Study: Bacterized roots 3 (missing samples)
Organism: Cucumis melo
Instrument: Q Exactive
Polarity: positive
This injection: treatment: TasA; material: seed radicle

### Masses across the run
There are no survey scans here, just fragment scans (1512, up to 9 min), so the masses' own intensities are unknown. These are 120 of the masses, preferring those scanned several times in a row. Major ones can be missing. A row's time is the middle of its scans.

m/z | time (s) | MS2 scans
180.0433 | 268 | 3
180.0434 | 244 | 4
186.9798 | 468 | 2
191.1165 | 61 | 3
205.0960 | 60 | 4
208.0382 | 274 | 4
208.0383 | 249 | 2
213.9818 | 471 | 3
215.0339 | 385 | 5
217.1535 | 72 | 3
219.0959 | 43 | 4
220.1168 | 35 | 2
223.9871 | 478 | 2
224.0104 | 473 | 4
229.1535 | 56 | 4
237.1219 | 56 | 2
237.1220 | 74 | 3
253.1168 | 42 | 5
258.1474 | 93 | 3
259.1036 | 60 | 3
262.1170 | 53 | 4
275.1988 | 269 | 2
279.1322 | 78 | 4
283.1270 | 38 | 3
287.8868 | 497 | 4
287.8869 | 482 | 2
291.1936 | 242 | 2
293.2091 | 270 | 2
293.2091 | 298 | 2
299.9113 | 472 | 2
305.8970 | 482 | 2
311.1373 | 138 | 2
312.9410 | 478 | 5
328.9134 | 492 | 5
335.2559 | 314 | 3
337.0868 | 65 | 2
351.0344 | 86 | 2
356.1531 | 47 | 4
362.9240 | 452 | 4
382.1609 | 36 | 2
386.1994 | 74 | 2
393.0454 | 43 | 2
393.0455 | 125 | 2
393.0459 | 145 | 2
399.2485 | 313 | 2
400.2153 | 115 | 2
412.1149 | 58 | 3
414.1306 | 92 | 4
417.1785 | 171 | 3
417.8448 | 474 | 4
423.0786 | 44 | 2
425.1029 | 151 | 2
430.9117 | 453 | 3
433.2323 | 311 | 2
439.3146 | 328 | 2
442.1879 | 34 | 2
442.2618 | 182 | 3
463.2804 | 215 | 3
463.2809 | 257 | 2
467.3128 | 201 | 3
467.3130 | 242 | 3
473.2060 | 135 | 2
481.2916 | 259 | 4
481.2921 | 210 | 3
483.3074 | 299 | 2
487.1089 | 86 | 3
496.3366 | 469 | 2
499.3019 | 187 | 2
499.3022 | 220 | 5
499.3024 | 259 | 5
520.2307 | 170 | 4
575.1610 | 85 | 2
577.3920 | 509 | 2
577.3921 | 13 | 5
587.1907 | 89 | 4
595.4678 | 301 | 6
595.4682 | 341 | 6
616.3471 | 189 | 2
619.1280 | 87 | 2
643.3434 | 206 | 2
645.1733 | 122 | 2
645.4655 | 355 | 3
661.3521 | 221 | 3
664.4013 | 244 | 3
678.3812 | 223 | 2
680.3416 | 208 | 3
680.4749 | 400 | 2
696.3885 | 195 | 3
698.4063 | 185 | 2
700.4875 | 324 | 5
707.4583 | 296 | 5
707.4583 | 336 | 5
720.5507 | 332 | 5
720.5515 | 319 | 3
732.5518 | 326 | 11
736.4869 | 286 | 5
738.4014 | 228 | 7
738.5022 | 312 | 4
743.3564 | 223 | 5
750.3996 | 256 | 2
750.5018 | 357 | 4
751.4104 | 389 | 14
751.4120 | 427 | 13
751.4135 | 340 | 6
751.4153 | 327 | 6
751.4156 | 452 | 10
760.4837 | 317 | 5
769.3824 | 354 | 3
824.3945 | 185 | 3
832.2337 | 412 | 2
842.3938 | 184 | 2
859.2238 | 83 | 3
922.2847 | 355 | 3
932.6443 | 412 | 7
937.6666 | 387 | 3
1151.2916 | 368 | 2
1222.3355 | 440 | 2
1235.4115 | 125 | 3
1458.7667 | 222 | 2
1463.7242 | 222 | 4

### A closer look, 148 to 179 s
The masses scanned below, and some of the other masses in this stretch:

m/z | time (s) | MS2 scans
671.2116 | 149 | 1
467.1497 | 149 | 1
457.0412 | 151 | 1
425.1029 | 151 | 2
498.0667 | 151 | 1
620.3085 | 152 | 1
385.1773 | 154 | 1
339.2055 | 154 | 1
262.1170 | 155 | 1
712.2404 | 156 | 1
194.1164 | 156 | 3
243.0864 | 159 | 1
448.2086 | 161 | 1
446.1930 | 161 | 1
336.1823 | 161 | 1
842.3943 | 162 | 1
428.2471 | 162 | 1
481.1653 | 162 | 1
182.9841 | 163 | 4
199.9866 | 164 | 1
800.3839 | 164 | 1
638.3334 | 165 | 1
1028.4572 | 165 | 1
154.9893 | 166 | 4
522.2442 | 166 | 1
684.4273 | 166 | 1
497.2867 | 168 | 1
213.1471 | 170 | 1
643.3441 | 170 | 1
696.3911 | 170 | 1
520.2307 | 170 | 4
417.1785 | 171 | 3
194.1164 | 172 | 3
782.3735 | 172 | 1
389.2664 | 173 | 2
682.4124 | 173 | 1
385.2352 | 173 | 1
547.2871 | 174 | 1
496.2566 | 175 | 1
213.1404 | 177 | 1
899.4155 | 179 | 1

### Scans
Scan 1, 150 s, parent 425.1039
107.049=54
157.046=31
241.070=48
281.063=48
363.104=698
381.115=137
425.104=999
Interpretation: Losses from the precursor: CO2 to 381.115. Fragments with one fitting formula: 107.049 C7H7O+.

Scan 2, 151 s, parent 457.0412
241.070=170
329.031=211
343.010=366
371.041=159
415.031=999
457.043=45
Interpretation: Losses from the precursor: C2H2O to 415.031, C3H2O3 to 371.041. Candidate ion formulas, none certain: C18H17O12S+ 0.84. If C18H17O12S+: assigned product ions: 415.031 C16H15O11S+, 371.041 C15H15O9S+, 343.010 C13H11O9S+, 329.031 C13H13O8S+, 241.070 C11H13O6+.

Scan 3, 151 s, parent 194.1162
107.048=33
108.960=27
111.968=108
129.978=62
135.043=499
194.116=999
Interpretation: Ion formula C11H16NO2+; adduct and structure open. A better scan would help confirm this.
Annotated peaks: m/z 107.048 C7H7O+ (loss of C4H9NO); m/z 135.043 C8H7O2+ (loss of C3H9N); m/z 194.116 C11H16NO2+ precursor
Structure candidates for C11H16NO2 [M]+, most likely first: (4-carboxyphenyl)methyl-trimethylazanium, C[N+](C)(C)Cc1ccc(C(=O)O)cc1, p=0.33; not listed, p=0.67

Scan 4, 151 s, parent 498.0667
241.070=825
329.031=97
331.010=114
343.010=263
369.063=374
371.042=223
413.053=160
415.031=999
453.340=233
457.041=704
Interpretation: Candidate ion formulas, none certain: C14H21NNaO17+ 0.65. If right, neutral C14H21NO17, [M+Na]+. If C14H21NNaO17+: peaks explained: 457.041 C12H18NaO17+, 415.031 C10H16NaO16+, 413.053 C13H17O15+, 371.042 C9H16NaO14+, 369.063 C10H18NaO13+.

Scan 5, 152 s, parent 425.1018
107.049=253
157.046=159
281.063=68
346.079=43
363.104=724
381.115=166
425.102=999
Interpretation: Fragments with one fitting formula: 107.049 C7H7O+. Candidate ion formulas, none certain: C17H22NaO11+ 0.09.

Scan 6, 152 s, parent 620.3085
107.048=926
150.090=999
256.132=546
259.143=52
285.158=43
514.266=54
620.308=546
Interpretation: Ion C38H42N3O5+, likely [M+H]+ of C38H41N3O5; structure open.
Annotated peaks: m/z 107.048 C7H7O+; m/z 150.090 C9H12NO+; m/z 256.132 C16H18NO2+; m/z 259.143 C15H19N2O2+; m/z 285.158 C17H21N2O2+; m/z 514.266 C31H36N3O4+; m/z 620.308 C38H42N3O5+ precursor

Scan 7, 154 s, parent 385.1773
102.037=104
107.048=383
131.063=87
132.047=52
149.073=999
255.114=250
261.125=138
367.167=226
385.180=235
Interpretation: Ion C18H29N2O5S+, likely [M+H]+ of C18H28N2O5S; structure open.
Annotated peaks: m/z 102.037 C4H8NS+; m/z 107.048 C7H7O+; m/z 131.063 C5H11N2S+; m/z 132.047 C5H10NOS+; m/z 149.073 C5H13N2OS+; m/z 255.114 C12H19N2O2S+; m/z 261.125 C11H21N2O3S+; m/z 367.167 C18H27N2O4S+ (loss of H2O); m/z 385.180 C18H29N2O5S+ precursor

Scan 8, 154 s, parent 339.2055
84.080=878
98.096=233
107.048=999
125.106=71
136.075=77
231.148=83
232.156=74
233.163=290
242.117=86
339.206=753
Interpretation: Candidate ion formulas, none certain: C21H27N2O2+ 0.51. If right, neutral C21H26N2O2, [M+H]+. If C21H27N2O2+: assigned ions: 242.117 C15H16NO2+, 233.163 C14H21N2O+, 231.148 C14H19N2O+, 136.075 C8H10NO+, 125.106 C7H13N2+, 107.048 C7H7O+, 98.096 C6H12N+, 84.080 C5H10N+.

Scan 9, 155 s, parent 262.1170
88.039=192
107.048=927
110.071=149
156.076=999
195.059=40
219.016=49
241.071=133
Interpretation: Ion C13H16N3O3+, likely [M+H]+ of C13H15N3O3; structure open. Likely class: Carboxylic acids and derivatives.
Annotated peaks: m/z 88.039 C3H6NO2+; m/z 107.048 C7H7O+; m/z 110.071 C5H8N3+; m/z 156.076 C6H10N3O2+

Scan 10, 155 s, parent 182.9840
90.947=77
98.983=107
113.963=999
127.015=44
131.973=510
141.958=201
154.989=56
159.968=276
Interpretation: Likely inorganic or metal-containing ion.

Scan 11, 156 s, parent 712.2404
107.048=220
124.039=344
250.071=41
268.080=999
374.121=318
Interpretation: Candidate ion formulas, none certain: C32H42NO17+ 0.86. If right, neutral C32H38O17, [M+NH4]+. If C32H42NO17+: fragment formulas: 374.121 C19H20NO7+, 268.080 C12H14NO6+, 107.048 C7H7O+.

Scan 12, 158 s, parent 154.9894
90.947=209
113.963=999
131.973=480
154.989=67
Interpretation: Likely inorganic or metal-containing ion.

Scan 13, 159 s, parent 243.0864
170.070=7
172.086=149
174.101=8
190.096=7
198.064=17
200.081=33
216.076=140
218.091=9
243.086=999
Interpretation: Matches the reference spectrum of lumichrome. Formula C12H10N4O2, ion [M+H]+, structure Cc1cc2nc3[nH]c(=O)[nH]c(=O)c3nc2cc1C. Belongs to Organoheterocyclic compounds > Pteridines and derivatives.
Annotated peaks: m/z 172.086 C10H10N3+ (loss of C2HNO2); m/z 198.064 C11H8N3O+ (loss of CH3NO); m/z 200.081 C11H10N3O+ (loss of HNCO); m/z 216.076 C11H10N3O2+ (loss of HCN); m/z 243.086 C12H11N4O2+ precursor

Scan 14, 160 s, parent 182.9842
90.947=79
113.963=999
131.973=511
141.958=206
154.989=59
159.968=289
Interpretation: Likely inorganic or metal-containing ion.

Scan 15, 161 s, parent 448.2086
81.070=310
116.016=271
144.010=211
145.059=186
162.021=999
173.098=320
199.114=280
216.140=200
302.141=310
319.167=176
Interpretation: Ion C19H34N3O7S+, likely [M+H]+ of C19H33N3O7S; structure open. Likely class: Carboxylic acids and derivatives.
Annotated peaks: m/z 81.070 C6H9+; m/z 116.016 C4H6NOS+; m/z 144.010 C5H6NO2S+; m/z 145.059 C5H9N2O3+; m/z 162.021 C5H8NO3S+; m/z 173.098 C9H17OS+; m/z 199.114 C11H19OS+; m/z 216.140 C11H22NOS+; m/z 302.141 C14H24NO4S+; m/z 319.167 C14H27N2O4S+
Structure candidates for C19H33N3O7S [M+H]+, most likely first: CCCCCCC(CC=O)SCC(NC(=O)CCC(N)C(=O)O)C(=O)NCC(=O)O, p=0.43; not listed, p=0.57

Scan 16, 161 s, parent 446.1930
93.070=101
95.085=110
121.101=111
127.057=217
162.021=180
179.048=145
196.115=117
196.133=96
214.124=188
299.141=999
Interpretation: Best ion formula, uncertain: C19H32N3O7S+.
Annotated peaks: m/z 93.070 C7H9+; m/z 95.085 C7H11+; m/z 121.101 C9H13+; m/z 127.057 C7H11S+; m/z 162.021 C5H8NO3S+; m/z 196.115 C11H18NS+; m/z 214.124 C11H20NOS+; m/z 299.141 C14H23N2O3S+

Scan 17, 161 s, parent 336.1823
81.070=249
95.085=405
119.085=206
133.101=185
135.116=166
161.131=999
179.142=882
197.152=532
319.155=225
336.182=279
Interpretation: Ion formula C15H30NO5S+; adduct and structure open.
Annotated peaks: m/z 81.070 C6H9+; m/z 95.085 C7H11+; m/z 119.085 C9H11+; m/z 133.101 C10H13+; m/z 135.116 C10H15+; m/z 161.131 C12H17+; m/z 179.142 C12H19O+; m/z 197.152 C12H21O2+; m/z 319.155 C15H27O5S+ (loss of NH3); m/z 336.182 C15H30NO5S+ precursor

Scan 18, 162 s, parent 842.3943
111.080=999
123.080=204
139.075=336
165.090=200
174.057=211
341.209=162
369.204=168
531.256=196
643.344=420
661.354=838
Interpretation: Fragments with one fitting formula: 165.090 C10H13O2+, 139.075 C8H11O2+, 123.080 C8H11O+, 111.080 C7H11O+.

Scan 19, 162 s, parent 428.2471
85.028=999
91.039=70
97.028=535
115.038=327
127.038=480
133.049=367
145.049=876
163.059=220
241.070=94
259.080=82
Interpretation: Ion C18H38NO10+, likely [M+NH4]+ of C18H34O10; structure open. Likely class: Fatty Acyls.
Annotated peaks: m/z 85.028 C4H5O2+; m/z 91.039 C3H7O3+; m/z 97.028 C5H5O2+; m/z 115.038 C5H7O3+; m/z 127.038 C6H7O3+; m/z 133.049 C5H9O4+; m/z 145.049 C6H9O4+; m/z 163.059 C6H11O5+

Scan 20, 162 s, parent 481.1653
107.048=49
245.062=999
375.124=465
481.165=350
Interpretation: Candidate ion formulas, none certain: C21H30NaO11+ 0.81. If right, neutral C21H30O11, [M+Na]+. If C21H30NaO11+: assigned ions: 375.124 C14H24NaO10+, 245.062 C8H14NaO7+, 107.048 C7H7O+.

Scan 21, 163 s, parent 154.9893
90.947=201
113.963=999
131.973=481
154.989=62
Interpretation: Likely inorganic or metal-containing ion.

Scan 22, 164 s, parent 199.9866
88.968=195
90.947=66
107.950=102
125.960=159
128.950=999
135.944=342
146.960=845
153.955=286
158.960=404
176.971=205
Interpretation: Likely inorganic or metal-containing ion.

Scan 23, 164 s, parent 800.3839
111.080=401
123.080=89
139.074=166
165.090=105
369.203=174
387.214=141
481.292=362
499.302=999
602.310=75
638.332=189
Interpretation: Ion C39H62NO14S+, likely [M+H]+ of C39H61NO14S; structure open. Likely class: Steroids and steroid derivatives.
Annotated peaks: m/z 111.080 C7H11O+; m/z 123.080 C8H11O+; m/z 139.074 C8H11O2+; m/z 165.090 C10H13O2+; m/z 369.203 C23H29O4+; m/z 387.214 C23H31O5+; m/z 481.292 C30H41O5+; m/z 499.302 C30H43O6+; m/z 602.310 C33H48NO7S+; m/z 638.332 C33H52NO9S+
Structure candidates for C39H61NO14S [M+H]+, most likely first: CC1(C)C(=O)C(OC2OC(CO)C(O)C(O)C2O)CC2C1=CCC1C2(C)C(=O)CC2(C)C(C(C)(O)C(=O)CC(SCC(N)C(=O)O)C(C)(C)O)C(O)CC12C (in silico), p=0.14; not listed, p=0.86

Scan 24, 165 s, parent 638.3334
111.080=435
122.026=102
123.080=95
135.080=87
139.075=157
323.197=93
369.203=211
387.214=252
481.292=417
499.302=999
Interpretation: Ion C33H52NO9S+, likely [M+H]+ of C33H51NO9S; structure open.
Annotated peaks: m/z 111.080 C7H11O+; m/z 122.026 C3H8NO2S+; m/z 123.080 C8H11O+; m/z 135.080 C9H11O+; m/z 139.075 C8H11O2+; m/z 369.203 C23H29O4+; m/z 387.214 C23H31O5+; m/z 481.292 C30H41O5+; m/z 499.302 C30H43O6+
Structure candidates for C33H51NO9S [M+H]+, most likely first: CC1(C)C(=O)C(O)CC2C1=CCC1C2(C)C(=O)CC2(C)C(C(C)(O)C(=O)CC(SCC(N)C(=O)O)C(C)(C)O)C(O)CC12C (in silico), p=0.14; not listed, p=0.86

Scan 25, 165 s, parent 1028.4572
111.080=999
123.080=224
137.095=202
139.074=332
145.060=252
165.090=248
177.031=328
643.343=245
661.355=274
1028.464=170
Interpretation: Fragments with one fitting formula: 165.090 C10H13O2+, 145.060 C5H9N2O3+, 137.095 C9H13O+, 123.080 C8H11O+, 111.080 C7H11O+.

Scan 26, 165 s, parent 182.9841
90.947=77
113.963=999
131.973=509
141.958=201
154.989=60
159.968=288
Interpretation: Likely inorganic or metal-containing ion.

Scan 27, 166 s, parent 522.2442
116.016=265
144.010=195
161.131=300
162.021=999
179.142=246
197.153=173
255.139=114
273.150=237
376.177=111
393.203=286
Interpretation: Ion C22H40N3O9S+, likely [M+H]+ of C22H39N3O9S; structure open. Likely class: Carboxylic acids and derivatives.
Annotated peaks: m/z 116.016 C4H6NOS+; m/z 144.010 C5H6NO2S+; m/z 161.131 C12H17+; m/z 162.021 C5H8NO3S+; m/z 179.142 C12H19O+; m/z 197.153 C12H21O2+; m/z 255.139 C14H23O2S+; m/z 273.150 C14H25O3S+; m/z 376.177 C17H30NO6S+; m/z 393.203 C17H33N2O6S+
Structure candidates for C22H39N3O9S [M+H]+, most likely first: NC(CCC(=O)NC(CSC(CCCCCCCCCO)CC(=O)O)C(=O)NCC(=O)O)C(=O)O (in silico), p=0.17; not listed, p=0.83

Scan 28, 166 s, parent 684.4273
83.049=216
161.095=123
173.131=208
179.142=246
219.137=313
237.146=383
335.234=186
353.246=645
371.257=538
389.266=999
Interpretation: Ion C36H62NO11+, likely [M+NH4]+ of C36H58O11; structure open.
Annotated peaks: m/z 83.049 C5H7O+; m/z 161.095 C11H13O+; m/z 173.131 C13H17+; m/z 179.142 C12H19O+; m/z 219.137 C14H19O2+; m/z 335.234 C24H31O+; m/z 353.246 C24H33O2+; m/z 371.257 C24H35O3+; m/z 389.266 C24H37O4+

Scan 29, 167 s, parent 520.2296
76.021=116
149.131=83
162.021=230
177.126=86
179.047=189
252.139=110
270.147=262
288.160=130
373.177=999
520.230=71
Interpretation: Ion C22H38N3O9S+, likely [M+H]+ of C22H37N3O9S; structure open. Likely class: Carboxylic acids and derivatives.
Annotated peaks: m/z 76.021 C2H6NS+; m/z 149.131 C11H17+; m/z 162.021 C5H8NO3S+; m/z 177.126 C12H17O+; m/z 288.160 C14H26NO3S+; m/z 373.177 C17H29N2O5S+; m/z 520.230 C22H38N3O9S+ precursor

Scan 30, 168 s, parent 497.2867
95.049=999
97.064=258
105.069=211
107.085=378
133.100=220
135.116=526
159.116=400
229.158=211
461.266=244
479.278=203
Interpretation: Ion formula C30H41O6+; adduct and structure open.
Annotated peaks: m/z 95.049 C6H7O+; m/z 97.064 C6H9O+; m/z 105.069 C8H9+; m/z 107.085 C8H11+; m/z 133.100 C10H13+; m/z 135.116 C10H15+; m/z 159.116 C12H15+; m/z 229.158 C16H21O+; m/z 461.266 C30H37O4+ (loss of 2 H2O)
Structure candidates, most likely first: Cucurbitacin I, CC(C)(O)C=CC(=O)C(C)(O)C1C(O)CC2(C)C3CC=C4C(C=C(O)C(=O)C4(C)C)C3(C)C(=O)CC12C as [M+H-H2O]+, p=0.10; Laulimalide, C=C1CC(C)CC2CC=CC(CC=CC(=O)OC(C(O)C=CC3CC(C)=CCO3)CC3OC3C(O)C1)O2 as [M+H-H2O]+, p=0.09; 25-deacetylcucurbitacin A, CC(C)(O)C=CC(=O)C(C)(O)C1C(O)CC2(C)C3CC=C4C(CC(O)C(=O)C4(C)C)C3(CO)C(=O)CC12C as [M+H-2H2O]+, p=0.05; C=C1CC(O)C=CCC(C(O)C=CC2CC(C)=CCO2)OC(=O)C#CCC2C=CCC(CC(C)C1)O2 as [M+H]+, p=0.03; not listed, p=0.73

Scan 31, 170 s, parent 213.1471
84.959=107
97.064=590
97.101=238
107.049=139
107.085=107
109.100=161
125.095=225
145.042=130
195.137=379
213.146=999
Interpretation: Ion formula C12H21O3+; adduct and structure open.
Annotated peaks: m/z 97.064 C6H9O+; m/z 97.101 C7H13+; m/z 107.049 C7H7O+; m/z 107.085 C8H11+; m/z 109.100 C8H13+; m/z 125.095 C8H13O+ (loss of C4H8O2); m/z 195.137 C12H19O2+ (loss of H2O); m/z 213.146 C12H21O3+ precursor

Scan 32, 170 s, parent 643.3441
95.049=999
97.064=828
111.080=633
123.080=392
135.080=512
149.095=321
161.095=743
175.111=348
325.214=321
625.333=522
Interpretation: Ion formula C36H51O10+; adduct and structure open. Likely class: Steroids and steroid derivatives.
Annotated peaks: m/z 95.049 C6H7O+; m/z 97.064 C6H9O+; m/z 111.080 C7H11O+; m/z 123.080 C8H11O+; m/z 135.080 C9H11O+; m/z 149.095 C10H13O+; m/z 161.095 C11H13O+; m/z 175.111 C12H15O+; m/z 325.214 C22H29O2+; m/z 625.333 C36H49O9+ (loss of H2O)

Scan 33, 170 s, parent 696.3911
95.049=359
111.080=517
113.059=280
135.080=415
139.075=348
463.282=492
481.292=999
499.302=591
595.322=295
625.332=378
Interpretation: Ion C36H58NO12+, likely [M+NH4]+ of C36H54O12; structure open. Likely class: Steroids and steroid derivatives.
Annotated peaks: m/z 95.049 C6H7O+; m/z 111.080 C7H11O+; m/z 113.059 C6H9O2+; m/z 135.080 C9H11O+; m/z 139.075 C8H11O2+; m/z 499.302 C30H43O6+; m/z 595.322 C35H47O8+; m/z 625.332 C36H49O9+
Structure candidates for C36H54O12 [M+NH4]+, most likely first: arvenin III, CC(C)(O)C=CC(=O)C(C)(O)C1C(O)CC2(C)C3CC=C4C(CC(OC5OC(CO)C(O)C(O)C5O)C(=O)C4(C)C)C3(C)C(=O)CC12C, p=0.12; not listed, p=0.88

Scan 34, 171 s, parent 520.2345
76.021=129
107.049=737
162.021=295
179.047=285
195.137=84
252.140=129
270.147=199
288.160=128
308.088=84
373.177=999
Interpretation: Fragments with one fitting formula: 107.049 C7H7O+.

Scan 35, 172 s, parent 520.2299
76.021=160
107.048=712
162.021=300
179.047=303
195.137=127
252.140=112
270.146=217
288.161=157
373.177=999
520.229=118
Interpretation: Ion C22H38N3O9S+, likely [M+H]+ of C22H37N3O9S; structure open. Likely class: Carboxylic acids and derivatives.
Annotated peaks: m/z 76.021 C2H6NS+; m/z 107.048 C7H7O+; m/z 162.021 C5H8NO3S+; m/z 195.137 C12H19O2+; m/z 252.140 C14H22NOS+; m/z 288.161 C14H26NO3S+; m/z 373.177 C17H29N2O5S+; m/z 520.229 C22H38N3O9S+ precursor

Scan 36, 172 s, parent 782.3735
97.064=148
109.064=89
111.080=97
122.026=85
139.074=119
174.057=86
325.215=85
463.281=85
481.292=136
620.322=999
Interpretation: Ion C39H60NO13S+, likely [M+H]+ of C39H59NO13S; structure open. Likely class: Steroids and steroid derivatives.
Annotated peaks: m/z 97.064 C6H9O+; m/z 109.064 C7H9O+; m/z 111.080 C7H11O+; m/z 122.026 C3H8NO2S+; m/z 139.074 C8H11O2+; m/z 174.057 C7H12NO2S+; m/z 325.215 C22H29O2+; m/z 463.281 C30H39O4+; m/z 481.292 C30H41O5+; m/z 620.322 C33H50NO8S+

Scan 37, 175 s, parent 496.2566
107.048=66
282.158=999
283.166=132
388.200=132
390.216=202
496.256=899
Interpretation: Candidate ion formulas, none certain: C31H34N3O3+ 0.60. If right, neutral C31H33N3O3, [M+H]+. If C31H34N3O3+: assigned product ions: 390.216 C24H28N3O2+, 388.200 C24H26N3O2+, 282.158 C17H20N3O+, 107.048 C7H7O+.

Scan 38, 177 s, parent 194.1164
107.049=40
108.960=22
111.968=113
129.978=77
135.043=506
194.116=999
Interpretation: Ion formula C11H16NO2+; adduct and structure open. A better scan would help confirm this.
Annotated peaks: m/z 107.049 C7H7O+ (loss of C4H9NO); m/z 135.043 C8H7O2+ (loss of C3H9N); m/z 194.116 C11H16NO2+ precursor
Structure candidates for C11H16NO2 [M]+, most likely first: (4-carboxyphenyl)methyl-trimethylazanium, C[N+](C)(C)Cc1ccc(C(=O)O)cc1, p=0.33; not listed, p=0.67

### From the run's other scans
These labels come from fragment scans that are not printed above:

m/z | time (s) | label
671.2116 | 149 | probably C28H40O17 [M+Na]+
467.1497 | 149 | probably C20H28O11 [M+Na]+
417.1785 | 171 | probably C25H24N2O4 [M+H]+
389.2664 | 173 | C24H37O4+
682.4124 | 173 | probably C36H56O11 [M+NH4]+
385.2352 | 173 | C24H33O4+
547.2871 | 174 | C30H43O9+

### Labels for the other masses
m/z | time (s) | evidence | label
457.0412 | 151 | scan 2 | unlabelled
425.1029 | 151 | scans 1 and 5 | unlabelled
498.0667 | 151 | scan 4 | unlabelled
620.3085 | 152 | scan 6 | probably C38H41N3O5 [M+H]+
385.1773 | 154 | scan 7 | probably C18H28N2O5S [M+H]+
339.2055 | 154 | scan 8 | unlabelled
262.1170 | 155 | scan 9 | probably C13H15N3O3 [M+H]+
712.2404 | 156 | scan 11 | unlabelled
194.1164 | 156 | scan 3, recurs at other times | probably C11H16NO2+ (perhaps background, or a peak's tail)
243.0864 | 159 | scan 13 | putatively lumichrome, C12H10N4O2 [M+H]+
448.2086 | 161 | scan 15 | probably C19H33N3O7S [M+H]+
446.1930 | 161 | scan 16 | tentatively C19H32N3O7S+
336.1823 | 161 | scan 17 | C15H30NO5S+
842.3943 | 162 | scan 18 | unlabelled
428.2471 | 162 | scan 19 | probably C18H34O10 [M+NH4]+
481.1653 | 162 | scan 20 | unlabelled
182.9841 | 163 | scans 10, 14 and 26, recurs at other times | probably an inorganic or metal-containing ion (perhaps background, or a peak's tail)
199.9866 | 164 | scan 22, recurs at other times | probably an inorganic or metal-containing ion (perhaps background, or a peak's tail)
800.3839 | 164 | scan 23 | probably C39H61NO14S [M+H]+
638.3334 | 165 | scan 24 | probably C33H51NO9S [M+H]+
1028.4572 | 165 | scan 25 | unlabelled
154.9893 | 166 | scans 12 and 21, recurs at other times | probably an inorganic or metal-containing ion (perhaps background, or a peak's tail)
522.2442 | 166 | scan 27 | probably C22H39N3O9S [M+H]+
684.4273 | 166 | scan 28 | probably C36H58O11 [M+NH4]+
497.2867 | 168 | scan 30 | C30H41O6+
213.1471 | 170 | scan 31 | C12H21O3+
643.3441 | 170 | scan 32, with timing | probably [M+H-2H2O]+ of the molecule that gives 696.3911 (C36H54O12)
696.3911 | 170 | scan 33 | probably C36H54O12 [M+NH4]+
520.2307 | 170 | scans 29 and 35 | probably C22H37N3O9S [M+H]+
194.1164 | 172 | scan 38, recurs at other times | probably C11H16NO2+ (perhaps background, or a peak's tail)
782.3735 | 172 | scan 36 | probably C39H59NO13S [M+H]+
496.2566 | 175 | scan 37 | unlabelled
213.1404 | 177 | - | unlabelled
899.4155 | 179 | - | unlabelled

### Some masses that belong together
- At 170 s, 2 masses probably come from one molecule, C36H54O12: 696.3911 [M+NH4]+ and 643.3441 [M+H-2H2O]+.